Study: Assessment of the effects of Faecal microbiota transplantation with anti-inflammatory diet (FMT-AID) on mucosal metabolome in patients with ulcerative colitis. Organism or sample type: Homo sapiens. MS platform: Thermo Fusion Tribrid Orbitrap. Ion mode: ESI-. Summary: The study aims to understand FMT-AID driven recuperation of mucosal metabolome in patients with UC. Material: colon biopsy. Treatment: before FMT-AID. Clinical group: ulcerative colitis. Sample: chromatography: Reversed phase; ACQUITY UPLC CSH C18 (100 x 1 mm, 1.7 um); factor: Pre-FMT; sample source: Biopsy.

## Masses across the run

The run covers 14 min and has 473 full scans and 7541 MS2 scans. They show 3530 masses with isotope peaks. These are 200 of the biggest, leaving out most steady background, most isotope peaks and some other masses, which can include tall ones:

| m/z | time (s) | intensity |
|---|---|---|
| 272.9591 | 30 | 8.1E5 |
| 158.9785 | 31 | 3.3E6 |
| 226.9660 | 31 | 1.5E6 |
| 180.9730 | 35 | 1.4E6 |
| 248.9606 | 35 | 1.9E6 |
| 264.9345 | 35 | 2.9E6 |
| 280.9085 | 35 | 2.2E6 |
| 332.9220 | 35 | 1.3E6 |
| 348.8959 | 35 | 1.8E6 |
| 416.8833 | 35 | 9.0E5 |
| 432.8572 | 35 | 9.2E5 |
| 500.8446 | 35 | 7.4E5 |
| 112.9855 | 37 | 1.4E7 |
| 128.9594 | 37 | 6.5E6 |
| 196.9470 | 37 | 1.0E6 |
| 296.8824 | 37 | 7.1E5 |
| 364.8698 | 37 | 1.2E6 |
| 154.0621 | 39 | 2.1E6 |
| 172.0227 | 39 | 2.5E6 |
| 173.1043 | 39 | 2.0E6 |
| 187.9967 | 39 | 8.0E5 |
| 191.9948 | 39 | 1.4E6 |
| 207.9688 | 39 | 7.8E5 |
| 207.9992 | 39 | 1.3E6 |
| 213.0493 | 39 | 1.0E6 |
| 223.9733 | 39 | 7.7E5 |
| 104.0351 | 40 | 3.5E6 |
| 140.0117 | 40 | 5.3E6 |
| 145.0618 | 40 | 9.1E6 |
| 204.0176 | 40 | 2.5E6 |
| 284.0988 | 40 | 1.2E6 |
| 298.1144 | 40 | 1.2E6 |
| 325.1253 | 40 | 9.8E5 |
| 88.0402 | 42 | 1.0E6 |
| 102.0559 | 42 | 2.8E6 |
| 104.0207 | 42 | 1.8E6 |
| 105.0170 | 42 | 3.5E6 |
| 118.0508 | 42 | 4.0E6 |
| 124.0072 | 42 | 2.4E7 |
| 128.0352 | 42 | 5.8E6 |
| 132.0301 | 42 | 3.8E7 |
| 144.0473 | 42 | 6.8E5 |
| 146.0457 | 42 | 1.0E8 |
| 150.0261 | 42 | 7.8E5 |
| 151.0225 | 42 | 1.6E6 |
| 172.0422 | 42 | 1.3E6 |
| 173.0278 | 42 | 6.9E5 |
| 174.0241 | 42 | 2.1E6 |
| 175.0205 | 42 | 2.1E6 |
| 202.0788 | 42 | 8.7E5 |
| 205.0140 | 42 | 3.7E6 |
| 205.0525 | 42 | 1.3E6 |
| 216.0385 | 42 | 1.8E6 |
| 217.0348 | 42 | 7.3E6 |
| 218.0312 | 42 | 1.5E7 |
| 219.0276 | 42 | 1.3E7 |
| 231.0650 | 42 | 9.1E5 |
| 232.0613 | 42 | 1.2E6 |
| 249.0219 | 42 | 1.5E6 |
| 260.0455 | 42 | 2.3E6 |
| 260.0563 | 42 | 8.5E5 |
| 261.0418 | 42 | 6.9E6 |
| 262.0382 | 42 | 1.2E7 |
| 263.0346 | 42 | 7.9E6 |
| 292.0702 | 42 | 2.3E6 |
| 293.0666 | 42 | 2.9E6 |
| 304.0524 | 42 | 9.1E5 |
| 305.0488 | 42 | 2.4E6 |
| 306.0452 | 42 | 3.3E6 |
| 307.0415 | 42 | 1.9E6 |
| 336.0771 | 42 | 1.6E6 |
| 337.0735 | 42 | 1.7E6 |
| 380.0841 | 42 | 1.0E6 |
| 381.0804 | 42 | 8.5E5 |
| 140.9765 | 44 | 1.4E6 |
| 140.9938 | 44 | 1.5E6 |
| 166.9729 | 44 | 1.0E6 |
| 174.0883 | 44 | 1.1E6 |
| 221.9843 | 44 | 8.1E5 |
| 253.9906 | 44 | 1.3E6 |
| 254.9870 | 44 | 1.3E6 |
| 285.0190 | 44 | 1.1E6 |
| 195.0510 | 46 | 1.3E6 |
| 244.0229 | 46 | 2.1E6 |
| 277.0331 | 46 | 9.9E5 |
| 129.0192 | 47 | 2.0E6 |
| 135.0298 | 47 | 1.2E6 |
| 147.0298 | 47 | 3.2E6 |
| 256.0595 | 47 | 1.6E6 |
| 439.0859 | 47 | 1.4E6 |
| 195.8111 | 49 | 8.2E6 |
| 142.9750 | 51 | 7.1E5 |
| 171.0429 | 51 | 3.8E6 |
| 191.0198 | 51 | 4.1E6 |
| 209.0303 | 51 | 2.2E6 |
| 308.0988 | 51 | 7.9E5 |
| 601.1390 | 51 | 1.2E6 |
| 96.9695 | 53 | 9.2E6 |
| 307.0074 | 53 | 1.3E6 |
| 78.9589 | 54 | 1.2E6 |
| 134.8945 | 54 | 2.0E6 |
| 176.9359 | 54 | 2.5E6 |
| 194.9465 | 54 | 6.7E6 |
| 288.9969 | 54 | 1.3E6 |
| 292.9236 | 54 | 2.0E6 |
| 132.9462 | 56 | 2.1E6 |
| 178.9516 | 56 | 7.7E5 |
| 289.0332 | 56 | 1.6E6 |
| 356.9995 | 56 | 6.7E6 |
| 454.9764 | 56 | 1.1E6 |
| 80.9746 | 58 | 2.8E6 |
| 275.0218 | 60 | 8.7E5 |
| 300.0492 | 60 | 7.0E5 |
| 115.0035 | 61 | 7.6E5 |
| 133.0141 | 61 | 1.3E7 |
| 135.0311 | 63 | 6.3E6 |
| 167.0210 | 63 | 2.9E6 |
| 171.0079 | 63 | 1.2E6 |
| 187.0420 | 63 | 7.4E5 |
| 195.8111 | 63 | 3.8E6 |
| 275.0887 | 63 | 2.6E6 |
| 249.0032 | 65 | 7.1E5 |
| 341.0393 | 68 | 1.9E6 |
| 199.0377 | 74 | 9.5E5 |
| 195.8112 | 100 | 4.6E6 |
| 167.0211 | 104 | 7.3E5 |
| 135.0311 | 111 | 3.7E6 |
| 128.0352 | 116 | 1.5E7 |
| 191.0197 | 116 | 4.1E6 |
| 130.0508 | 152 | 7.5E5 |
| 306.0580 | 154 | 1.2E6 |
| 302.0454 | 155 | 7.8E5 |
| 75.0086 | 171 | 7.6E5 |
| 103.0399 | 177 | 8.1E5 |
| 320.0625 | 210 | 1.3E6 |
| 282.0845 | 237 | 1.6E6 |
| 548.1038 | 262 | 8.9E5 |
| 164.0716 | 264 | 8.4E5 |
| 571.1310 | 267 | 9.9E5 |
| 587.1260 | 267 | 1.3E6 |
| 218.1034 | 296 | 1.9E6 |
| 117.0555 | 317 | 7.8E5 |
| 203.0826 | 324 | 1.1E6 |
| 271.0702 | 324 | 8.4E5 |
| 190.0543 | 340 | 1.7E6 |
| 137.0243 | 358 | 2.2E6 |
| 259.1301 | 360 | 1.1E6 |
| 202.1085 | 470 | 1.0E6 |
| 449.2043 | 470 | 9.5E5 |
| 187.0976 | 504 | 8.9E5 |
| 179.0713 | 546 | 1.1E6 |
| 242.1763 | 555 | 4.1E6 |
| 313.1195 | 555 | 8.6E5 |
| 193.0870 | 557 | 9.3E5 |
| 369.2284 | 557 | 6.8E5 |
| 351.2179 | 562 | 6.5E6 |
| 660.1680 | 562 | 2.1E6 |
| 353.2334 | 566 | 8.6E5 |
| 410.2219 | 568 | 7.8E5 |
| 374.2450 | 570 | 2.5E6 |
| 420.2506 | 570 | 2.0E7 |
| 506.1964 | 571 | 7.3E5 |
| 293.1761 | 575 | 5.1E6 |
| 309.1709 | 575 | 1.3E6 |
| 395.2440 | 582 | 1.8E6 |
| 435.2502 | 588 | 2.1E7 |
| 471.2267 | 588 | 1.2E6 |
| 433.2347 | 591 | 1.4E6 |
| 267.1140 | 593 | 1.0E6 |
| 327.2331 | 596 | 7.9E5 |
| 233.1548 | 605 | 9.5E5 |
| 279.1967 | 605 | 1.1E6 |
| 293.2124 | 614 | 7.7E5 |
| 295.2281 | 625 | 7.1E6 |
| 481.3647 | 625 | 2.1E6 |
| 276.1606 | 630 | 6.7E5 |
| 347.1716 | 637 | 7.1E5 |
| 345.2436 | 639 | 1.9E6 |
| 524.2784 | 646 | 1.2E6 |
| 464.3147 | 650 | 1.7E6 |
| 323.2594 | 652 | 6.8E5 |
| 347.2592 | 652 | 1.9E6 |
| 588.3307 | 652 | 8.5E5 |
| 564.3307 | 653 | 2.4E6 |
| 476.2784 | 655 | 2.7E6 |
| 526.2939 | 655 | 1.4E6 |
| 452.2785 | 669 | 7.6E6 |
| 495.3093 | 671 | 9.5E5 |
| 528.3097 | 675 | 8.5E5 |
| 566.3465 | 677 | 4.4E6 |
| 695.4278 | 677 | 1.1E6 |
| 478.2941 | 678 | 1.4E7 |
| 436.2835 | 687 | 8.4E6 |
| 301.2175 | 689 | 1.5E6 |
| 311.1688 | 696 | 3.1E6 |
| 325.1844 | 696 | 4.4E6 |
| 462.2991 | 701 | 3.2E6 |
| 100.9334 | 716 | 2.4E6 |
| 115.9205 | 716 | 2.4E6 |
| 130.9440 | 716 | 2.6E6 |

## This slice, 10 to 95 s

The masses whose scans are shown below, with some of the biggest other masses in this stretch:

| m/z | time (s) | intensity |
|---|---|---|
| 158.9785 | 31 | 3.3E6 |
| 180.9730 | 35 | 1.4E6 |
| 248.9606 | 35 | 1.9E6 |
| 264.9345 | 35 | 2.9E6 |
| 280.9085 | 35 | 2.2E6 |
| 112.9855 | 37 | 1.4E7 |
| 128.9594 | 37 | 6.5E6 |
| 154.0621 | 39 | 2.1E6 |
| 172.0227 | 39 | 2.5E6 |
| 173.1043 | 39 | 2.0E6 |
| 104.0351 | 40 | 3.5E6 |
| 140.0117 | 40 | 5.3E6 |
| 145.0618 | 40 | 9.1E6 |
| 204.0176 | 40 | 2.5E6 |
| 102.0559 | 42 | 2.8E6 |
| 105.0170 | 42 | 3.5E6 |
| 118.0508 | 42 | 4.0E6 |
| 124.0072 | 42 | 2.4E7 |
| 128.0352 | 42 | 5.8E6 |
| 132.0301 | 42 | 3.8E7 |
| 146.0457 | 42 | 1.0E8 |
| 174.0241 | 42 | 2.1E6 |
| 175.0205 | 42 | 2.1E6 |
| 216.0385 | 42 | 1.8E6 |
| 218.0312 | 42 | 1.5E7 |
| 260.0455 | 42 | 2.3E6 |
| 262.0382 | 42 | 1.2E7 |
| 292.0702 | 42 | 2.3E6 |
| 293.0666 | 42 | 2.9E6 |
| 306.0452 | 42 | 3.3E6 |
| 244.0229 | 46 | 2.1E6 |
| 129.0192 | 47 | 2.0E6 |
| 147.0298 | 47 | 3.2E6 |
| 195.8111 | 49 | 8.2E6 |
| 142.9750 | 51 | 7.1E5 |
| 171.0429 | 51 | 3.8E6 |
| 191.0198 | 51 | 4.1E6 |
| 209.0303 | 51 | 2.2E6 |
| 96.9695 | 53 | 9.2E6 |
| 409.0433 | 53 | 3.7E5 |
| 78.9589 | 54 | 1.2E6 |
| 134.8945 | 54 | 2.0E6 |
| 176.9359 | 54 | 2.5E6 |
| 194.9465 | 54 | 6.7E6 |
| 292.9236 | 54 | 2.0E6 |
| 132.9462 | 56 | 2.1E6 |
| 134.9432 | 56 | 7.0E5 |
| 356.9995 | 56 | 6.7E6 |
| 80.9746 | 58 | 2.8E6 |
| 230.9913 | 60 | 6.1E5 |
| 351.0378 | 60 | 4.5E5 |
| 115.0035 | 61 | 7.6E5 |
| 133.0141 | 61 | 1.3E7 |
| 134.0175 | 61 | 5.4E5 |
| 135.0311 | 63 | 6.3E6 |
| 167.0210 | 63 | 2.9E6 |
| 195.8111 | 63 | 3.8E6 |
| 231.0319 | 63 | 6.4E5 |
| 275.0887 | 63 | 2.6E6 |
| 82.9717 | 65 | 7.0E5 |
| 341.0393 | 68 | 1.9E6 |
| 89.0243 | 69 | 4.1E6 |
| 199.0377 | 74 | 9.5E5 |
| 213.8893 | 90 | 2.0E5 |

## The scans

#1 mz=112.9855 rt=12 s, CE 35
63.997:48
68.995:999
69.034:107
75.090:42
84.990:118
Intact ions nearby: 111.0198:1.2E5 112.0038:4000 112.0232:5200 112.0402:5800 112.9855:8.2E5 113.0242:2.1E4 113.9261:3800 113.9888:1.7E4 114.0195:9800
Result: Likely Trifluoroacetic acid, O=C(O)C(F)(F)F (C2HF3O2, [M-H]-). Estimated probability 0.81. Likely class: Carboxylic acids and derivatives.
Peak formulas, by exact mass:
68.995 CF3-
84.990 CF3O-
Possible structures for C2HF3O2 [M-H]- (probability):
Trifluoroacetic acid, O=C(O)C(F)(F)F, p=0.81
none of these, p=0.19

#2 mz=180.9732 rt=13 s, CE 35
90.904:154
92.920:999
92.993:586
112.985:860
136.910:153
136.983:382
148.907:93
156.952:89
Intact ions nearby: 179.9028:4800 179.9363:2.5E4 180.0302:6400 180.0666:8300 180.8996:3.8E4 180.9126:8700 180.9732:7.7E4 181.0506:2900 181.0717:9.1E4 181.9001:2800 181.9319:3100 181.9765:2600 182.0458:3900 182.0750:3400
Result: Elutes with scan 1, and together they fit one molecule, C2HF3O2, as [M-H]- there and [M-H+HCOONa]- here. So this ion is probably C3HF3NaO4-.
Peak formulas, by exact mass:
112.985 C2F3O2-
136.983 C2HF3NaO2-

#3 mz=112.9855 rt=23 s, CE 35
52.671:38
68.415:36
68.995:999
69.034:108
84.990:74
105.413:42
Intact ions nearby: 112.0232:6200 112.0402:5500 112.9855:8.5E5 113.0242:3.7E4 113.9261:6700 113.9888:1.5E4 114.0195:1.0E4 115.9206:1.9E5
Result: Likely Trifluoroacetic acid, O=C(O)C(F)(F)F (C2HF3O2, [M-H]-). Estimated probability 0.81. Likely class: Carboxylic acids and derivatives.
Peak formulas, by exact mass:
68.995 CF3-
84.990 CF3O-
Possible structures for C2HF3O2 [M-H]- (probability):
Trifluoroacetic acid, O=C(O)C(F)(F)F, p=0.81
none of these, p=0.19

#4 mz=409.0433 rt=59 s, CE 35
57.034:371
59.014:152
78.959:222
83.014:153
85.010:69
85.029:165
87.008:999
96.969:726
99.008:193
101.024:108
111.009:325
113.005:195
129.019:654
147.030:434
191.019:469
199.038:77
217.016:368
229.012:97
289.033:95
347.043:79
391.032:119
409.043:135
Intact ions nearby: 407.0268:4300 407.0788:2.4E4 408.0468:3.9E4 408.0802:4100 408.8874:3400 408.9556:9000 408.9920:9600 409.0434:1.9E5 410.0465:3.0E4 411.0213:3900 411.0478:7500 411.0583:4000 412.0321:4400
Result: Losses from the precursor: H2O to 391.032.

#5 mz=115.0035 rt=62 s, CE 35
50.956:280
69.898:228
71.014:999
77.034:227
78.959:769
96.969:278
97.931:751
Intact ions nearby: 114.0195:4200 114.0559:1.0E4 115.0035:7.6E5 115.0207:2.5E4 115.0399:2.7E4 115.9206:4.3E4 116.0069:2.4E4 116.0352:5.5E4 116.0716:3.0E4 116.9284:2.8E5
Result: Ion formula probably C4H3O4-. Possibly formed in the source. Some main peaks are unassigned, so the spectrum may be mixed.

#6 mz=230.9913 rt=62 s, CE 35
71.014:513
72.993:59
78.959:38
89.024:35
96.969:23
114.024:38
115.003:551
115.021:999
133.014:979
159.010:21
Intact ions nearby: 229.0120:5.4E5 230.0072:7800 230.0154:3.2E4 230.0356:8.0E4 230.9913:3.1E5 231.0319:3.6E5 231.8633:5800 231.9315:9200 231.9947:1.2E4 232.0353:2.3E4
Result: C4H8O9P-; most likely C4H9O9P as [M-H]-. No structure assigned. Estimated probability 0.82. The spectrum may be mixed.
Peak formulas, by exact mass:
71.014 C3H3O2-
72.993 C2HO3-
115.003 C4H3O4-
133.014 C4H5O5-

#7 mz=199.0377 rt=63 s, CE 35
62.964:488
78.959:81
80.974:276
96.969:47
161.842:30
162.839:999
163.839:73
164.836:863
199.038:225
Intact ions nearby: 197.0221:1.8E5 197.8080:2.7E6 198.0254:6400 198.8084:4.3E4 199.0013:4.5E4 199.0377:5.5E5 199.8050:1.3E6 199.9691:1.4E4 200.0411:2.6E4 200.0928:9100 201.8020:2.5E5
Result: C5H12O6P-; most likely C5H13O6P as [M-H]-. No structure assigned. Some main peaks are unassigned, so the spectrum may be mixed.

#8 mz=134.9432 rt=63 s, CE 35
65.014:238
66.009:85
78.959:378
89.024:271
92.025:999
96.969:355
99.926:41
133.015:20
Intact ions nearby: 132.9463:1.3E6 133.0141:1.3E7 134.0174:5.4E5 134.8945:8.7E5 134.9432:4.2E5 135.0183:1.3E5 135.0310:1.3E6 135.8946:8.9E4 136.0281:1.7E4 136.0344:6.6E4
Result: No confident match or formula. The spectrum may be mixed.

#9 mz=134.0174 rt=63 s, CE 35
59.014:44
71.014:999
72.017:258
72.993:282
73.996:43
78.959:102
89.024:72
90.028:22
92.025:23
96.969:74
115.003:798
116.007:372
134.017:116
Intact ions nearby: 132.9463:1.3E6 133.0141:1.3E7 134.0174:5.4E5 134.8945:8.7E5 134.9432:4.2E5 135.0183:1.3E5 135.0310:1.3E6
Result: C4H5O5-; most likely C4H6O5 as [M-H]-. No structure assigned. What was isolated is the M+1 isotope of that ion. Estimated probability 0.78.

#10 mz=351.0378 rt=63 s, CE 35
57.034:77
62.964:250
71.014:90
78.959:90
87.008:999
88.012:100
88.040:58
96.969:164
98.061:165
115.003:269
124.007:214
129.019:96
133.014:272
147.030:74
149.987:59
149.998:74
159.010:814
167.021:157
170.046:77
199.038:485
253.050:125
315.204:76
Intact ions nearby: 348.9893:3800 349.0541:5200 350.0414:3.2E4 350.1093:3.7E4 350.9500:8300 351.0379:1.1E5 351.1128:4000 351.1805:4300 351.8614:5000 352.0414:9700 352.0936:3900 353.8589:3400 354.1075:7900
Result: Unknown.

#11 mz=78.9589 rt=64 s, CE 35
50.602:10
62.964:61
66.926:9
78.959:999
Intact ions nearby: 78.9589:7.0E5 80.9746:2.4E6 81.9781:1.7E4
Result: The ion is O3P-. Possibly formed in the source.

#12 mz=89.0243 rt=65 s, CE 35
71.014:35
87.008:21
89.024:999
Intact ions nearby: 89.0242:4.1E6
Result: C3H5O3-; most likely C3H6O3 as [M-H]-. No structure assigned. Estimated probability 0.97.
Peak formulas, by exact mass:
71.014 C3H3O2-
89.024 C3H5O3- precursor
Possible structures for C3H6O3 [M-H]- (probability):
Lactic acid, CC(O)C(=O)O, p=0.36
Dihydroxyacetone, O=C(CO)CO, p=0.08
none of these, p=0.56

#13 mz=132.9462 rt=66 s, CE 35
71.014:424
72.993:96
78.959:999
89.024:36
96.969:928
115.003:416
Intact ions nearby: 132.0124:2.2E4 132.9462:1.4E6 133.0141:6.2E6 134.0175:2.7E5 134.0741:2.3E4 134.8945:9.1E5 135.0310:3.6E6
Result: Likely inorganic or metal-containing ion. Estimated probability 0.80. The spectrum may be mixed.

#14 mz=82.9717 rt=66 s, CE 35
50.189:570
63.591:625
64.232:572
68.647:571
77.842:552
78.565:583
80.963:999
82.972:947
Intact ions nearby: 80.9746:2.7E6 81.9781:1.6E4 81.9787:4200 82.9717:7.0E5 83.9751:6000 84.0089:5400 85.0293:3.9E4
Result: Likely inorganic or metal-containing ion. A better scan would help confirm this. Estimated probability 0.78.

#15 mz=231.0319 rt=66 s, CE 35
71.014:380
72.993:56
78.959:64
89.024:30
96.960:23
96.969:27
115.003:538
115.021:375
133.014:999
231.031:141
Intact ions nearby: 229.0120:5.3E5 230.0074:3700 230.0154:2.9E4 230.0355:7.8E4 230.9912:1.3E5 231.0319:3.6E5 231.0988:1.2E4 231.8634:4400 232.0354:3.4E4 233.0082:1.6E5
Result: Unknown.

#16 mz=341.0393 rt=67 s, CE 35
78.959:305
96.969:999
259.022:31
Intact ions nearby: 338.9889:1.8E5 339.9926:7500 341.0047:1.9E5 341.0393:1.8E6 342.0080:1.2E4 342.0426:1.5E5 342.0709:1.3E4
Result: Likely inorganic or metal-containing ion. Estimated probability 0.80.

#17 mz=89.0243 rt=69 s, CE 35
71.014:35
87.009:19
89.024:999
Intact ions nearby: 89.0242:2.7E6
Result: C3H5O3-; most likely C3H6O3 as [M-H]-. No structure assigned. Estimated probability 0.97.
Peak formulas, by exact mass:
71.014 C3H3O2-
89.024 C3H5O3- precursor
Possible structures for C3H6O3 [M-H]- (probability):
Lactic acid, CC(O)C(=O)O, p=0.36
Dihydroxyacetone, O=C(CO)CO, p=0.08
none of these, p=0.56

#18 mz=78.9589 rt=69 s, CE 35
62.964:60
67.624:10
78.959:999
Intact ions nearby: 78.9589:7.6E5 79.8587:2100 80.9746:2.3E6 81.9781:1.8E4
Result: The ion is O3P-. Possibly formed in the source.

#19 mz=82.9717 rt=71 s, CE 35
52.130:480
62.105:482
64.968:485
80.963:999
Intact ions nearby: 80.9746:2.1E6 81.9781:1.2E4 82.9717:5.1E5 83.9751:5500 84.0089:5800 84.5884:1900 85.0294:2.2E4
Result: Likely inorganic or metal-containing ion. A better scan would help confirm this. Estimated probability 0.78.

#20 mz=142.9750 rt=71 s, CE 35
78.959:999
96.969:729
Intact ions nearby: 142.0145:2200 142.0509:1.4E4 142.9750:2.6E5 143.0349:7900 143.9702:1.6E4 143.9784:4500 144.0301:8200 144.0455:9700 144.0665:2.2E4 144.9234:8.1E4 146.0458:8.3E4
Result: Ion formula probably CH4O6P-. Estimated probability 0.87.
Peak formulas, by exact mass:
78.959 O3P-
96.969 H2O4P-

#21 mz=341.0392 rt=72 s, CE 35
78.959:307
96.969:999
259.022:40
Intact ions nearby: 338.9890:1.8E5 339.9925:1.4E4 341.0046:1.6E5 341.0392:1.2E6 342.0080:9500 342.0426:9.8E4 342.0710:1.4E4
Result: Likely inorganic or metal-containing ion. Estimated probability 0.80.

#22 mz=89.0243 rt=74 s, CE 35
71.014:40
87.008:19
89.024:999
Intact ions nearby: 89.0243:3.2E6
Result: [M-H]- of C3H6O3; best candidate, uncertain: Lactic acid, CC(O)C(=O)O. A better scan would help confirm this. Estimated probability 0.67.
Peak formulas, by exact mass:
71.014 C3H3O2-
89.024 C3H5O3- precursor
Possible structures for C3H6O3 [M-H]- (probability):
Lactic acid, CC(O)C(=O)O, p=0.67
Dihydroxyacetone, O=C(CO)CO, p=0.07
none of these, p=0.26

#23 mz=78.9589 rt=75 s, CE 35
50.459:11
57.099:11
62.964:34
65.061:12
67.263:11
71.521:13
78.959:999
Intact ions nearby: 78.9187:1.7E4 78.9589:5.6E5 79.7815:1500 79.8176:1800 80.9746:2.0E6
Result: Appears at about the same time as scan 20, which has this ion among its fragments, so it may be a piece broken off in the ion source. Going by this scan only: The ion is O3P-. Possibly formed in the source.

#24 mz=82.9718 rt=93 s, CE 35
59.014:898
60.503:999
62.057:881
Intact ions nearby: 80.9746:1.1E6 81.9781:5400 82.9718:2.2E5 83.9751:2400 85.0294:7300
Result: Likely inorganic or metal-containing ion. A better scan would help confirm this. Estimated probability 0.78.

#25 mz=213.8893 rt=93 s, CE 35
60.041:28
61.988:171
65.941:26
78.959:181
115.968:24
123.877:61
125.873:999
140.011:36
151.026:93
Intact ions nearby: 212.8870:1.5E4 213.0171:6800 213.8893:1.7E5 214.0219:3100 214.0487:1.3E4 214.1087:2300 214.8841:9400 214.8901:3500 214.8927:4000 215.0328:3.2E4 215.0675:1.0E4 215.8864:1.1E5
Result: Likely inorganic or metal-containing ion. Estimated probability 0.80.

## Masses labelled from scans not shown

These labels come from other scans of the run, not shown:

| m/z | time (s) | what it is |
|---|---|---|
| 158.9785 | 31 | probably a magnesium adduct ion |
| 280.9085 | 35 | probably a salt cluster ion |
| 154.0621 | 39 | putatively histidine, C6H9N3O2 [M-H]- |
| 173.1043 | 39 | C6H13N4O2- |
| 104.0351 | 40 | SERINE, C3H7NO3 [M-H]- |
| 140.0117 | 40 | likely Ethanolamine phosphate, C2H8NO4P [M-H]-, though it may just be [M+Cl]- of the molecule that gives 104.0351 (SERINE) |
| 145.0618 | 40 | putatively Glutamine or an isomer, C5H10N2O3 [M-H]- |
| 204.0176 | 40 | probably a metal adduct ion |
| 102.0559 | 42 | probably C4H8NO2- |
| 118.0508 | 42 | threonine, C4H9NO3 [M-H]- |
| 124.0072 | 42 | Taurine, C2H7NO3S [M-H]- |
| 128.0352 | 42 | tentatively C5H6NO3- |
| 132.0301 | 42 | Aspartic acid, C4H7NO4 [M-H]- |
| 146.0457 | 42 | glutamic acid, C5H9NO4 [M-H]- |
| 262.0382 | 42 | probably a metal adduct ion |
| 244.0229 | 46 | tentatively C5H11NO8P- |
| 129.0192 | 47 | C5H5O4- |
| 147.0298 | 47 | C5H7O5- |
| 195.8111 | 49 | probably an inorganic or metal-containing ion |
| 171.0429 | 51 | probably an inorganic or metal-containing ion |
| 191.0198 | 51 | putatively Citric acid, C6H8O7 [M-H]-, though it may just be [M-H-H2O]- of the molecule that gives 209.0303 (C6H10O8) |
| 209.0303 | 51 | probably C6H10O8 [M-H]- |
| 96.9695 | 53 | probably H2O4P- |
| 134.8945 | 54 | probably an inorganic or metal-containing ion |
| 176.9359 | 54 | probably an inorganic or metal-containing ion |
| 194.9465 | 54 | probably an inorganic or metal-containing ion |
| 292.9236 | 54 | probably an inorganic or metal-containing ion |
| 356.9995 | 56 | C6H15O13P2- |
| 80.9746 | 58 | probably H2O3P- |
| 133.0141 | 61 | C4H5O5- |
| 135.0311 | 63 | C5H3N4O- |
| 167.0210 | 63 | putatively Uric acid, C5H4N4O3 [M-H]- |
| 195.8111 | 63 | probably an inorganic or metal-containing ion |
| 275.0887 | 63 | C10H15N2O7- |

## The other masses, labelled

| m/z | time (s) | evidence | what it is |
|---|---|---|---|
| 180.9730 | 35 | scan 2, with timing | probably [M-H+HCOONa]- of the molecule that gives 112.9855 (likely Trifluoroacetic acid), usually a lab contaminant |
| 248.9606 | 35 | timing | probably [2M+Na-2H]- of the molecule that gives 112.9855 (likely Trifluoroacetic acid), usually a lab contaminant |
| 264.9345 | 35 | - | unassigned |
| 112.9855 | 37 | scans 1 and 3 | likely Trifluoroacetic acid, C2HF3O2 [M-H]-, usually a lab contaminant |
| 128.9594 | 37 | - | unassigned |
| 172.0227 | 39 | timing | probably [M-H+HCOONa]- of the molecule that gives 104.0351 (SERINE) |
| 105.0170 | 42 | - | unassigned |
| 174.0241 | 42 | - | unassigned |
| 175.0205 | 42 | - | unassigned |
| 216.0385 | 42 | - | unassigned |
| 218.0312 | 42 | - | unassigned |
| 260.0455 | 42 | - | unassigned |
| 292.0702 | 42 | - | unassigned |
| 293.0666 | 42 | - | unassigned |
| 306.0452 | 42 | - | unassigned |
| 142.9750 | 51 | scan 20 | tentatively CH4O6P- |
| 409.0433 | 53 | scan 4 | unassigned |
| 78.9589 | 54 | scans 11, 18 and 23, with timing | O3P-, probably an in-source fragment of the molecule that gives 142.9750 (tentatively CH4O6P-) |
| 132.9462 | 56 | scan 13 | probably an inorganic or metal-containing ion |
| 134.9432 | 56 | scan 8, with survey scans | probably an isotope peak of 132.9462 |
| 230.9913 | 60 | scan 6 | probably C4H9O9P [M-H]- (the spectrum may be mixed) |
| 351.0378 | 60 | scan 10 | unassigned |
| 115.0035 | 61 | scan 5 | tentatively C4H3O4- (the spectrum may be mixed) |
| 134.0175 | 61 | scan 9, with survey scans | probably an isotope peak of 133.0141 |
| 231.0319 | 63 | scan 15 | unassigned |
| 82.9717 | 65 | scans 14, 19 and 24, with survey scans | probably an isotope peak of 80.9746 |
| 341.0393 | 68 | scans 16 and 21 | probably an inorganic or metal-containing ion |
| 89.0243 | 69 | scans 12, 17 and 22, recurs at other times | tentatively Lactic acid, C3H6O3 [M-H]- (perhaps background, or a peak's tail) |
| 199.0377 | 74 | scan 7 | probably C5H13O6P [M-H]- (the spectrum may be mixed) |
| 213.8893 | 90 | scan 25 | probably an inorganic or metal-containing ion |

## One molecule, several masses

- At 37 s, 3 masses probably come from one molecule, likely Trifluoroacetic acid (C2HF3O2), usually a lab contaminant: 112.9855 [M-H]-, 180.9730 [M-H+HCOONa]- and 248.9606 [2M+Na-2H]-.
- At 40 s, 2 masses probably come from one molecule, SERINE (C3H7NO3): 104.0351 [M-H]- and 172.0227 [M-H+HCOONa]-.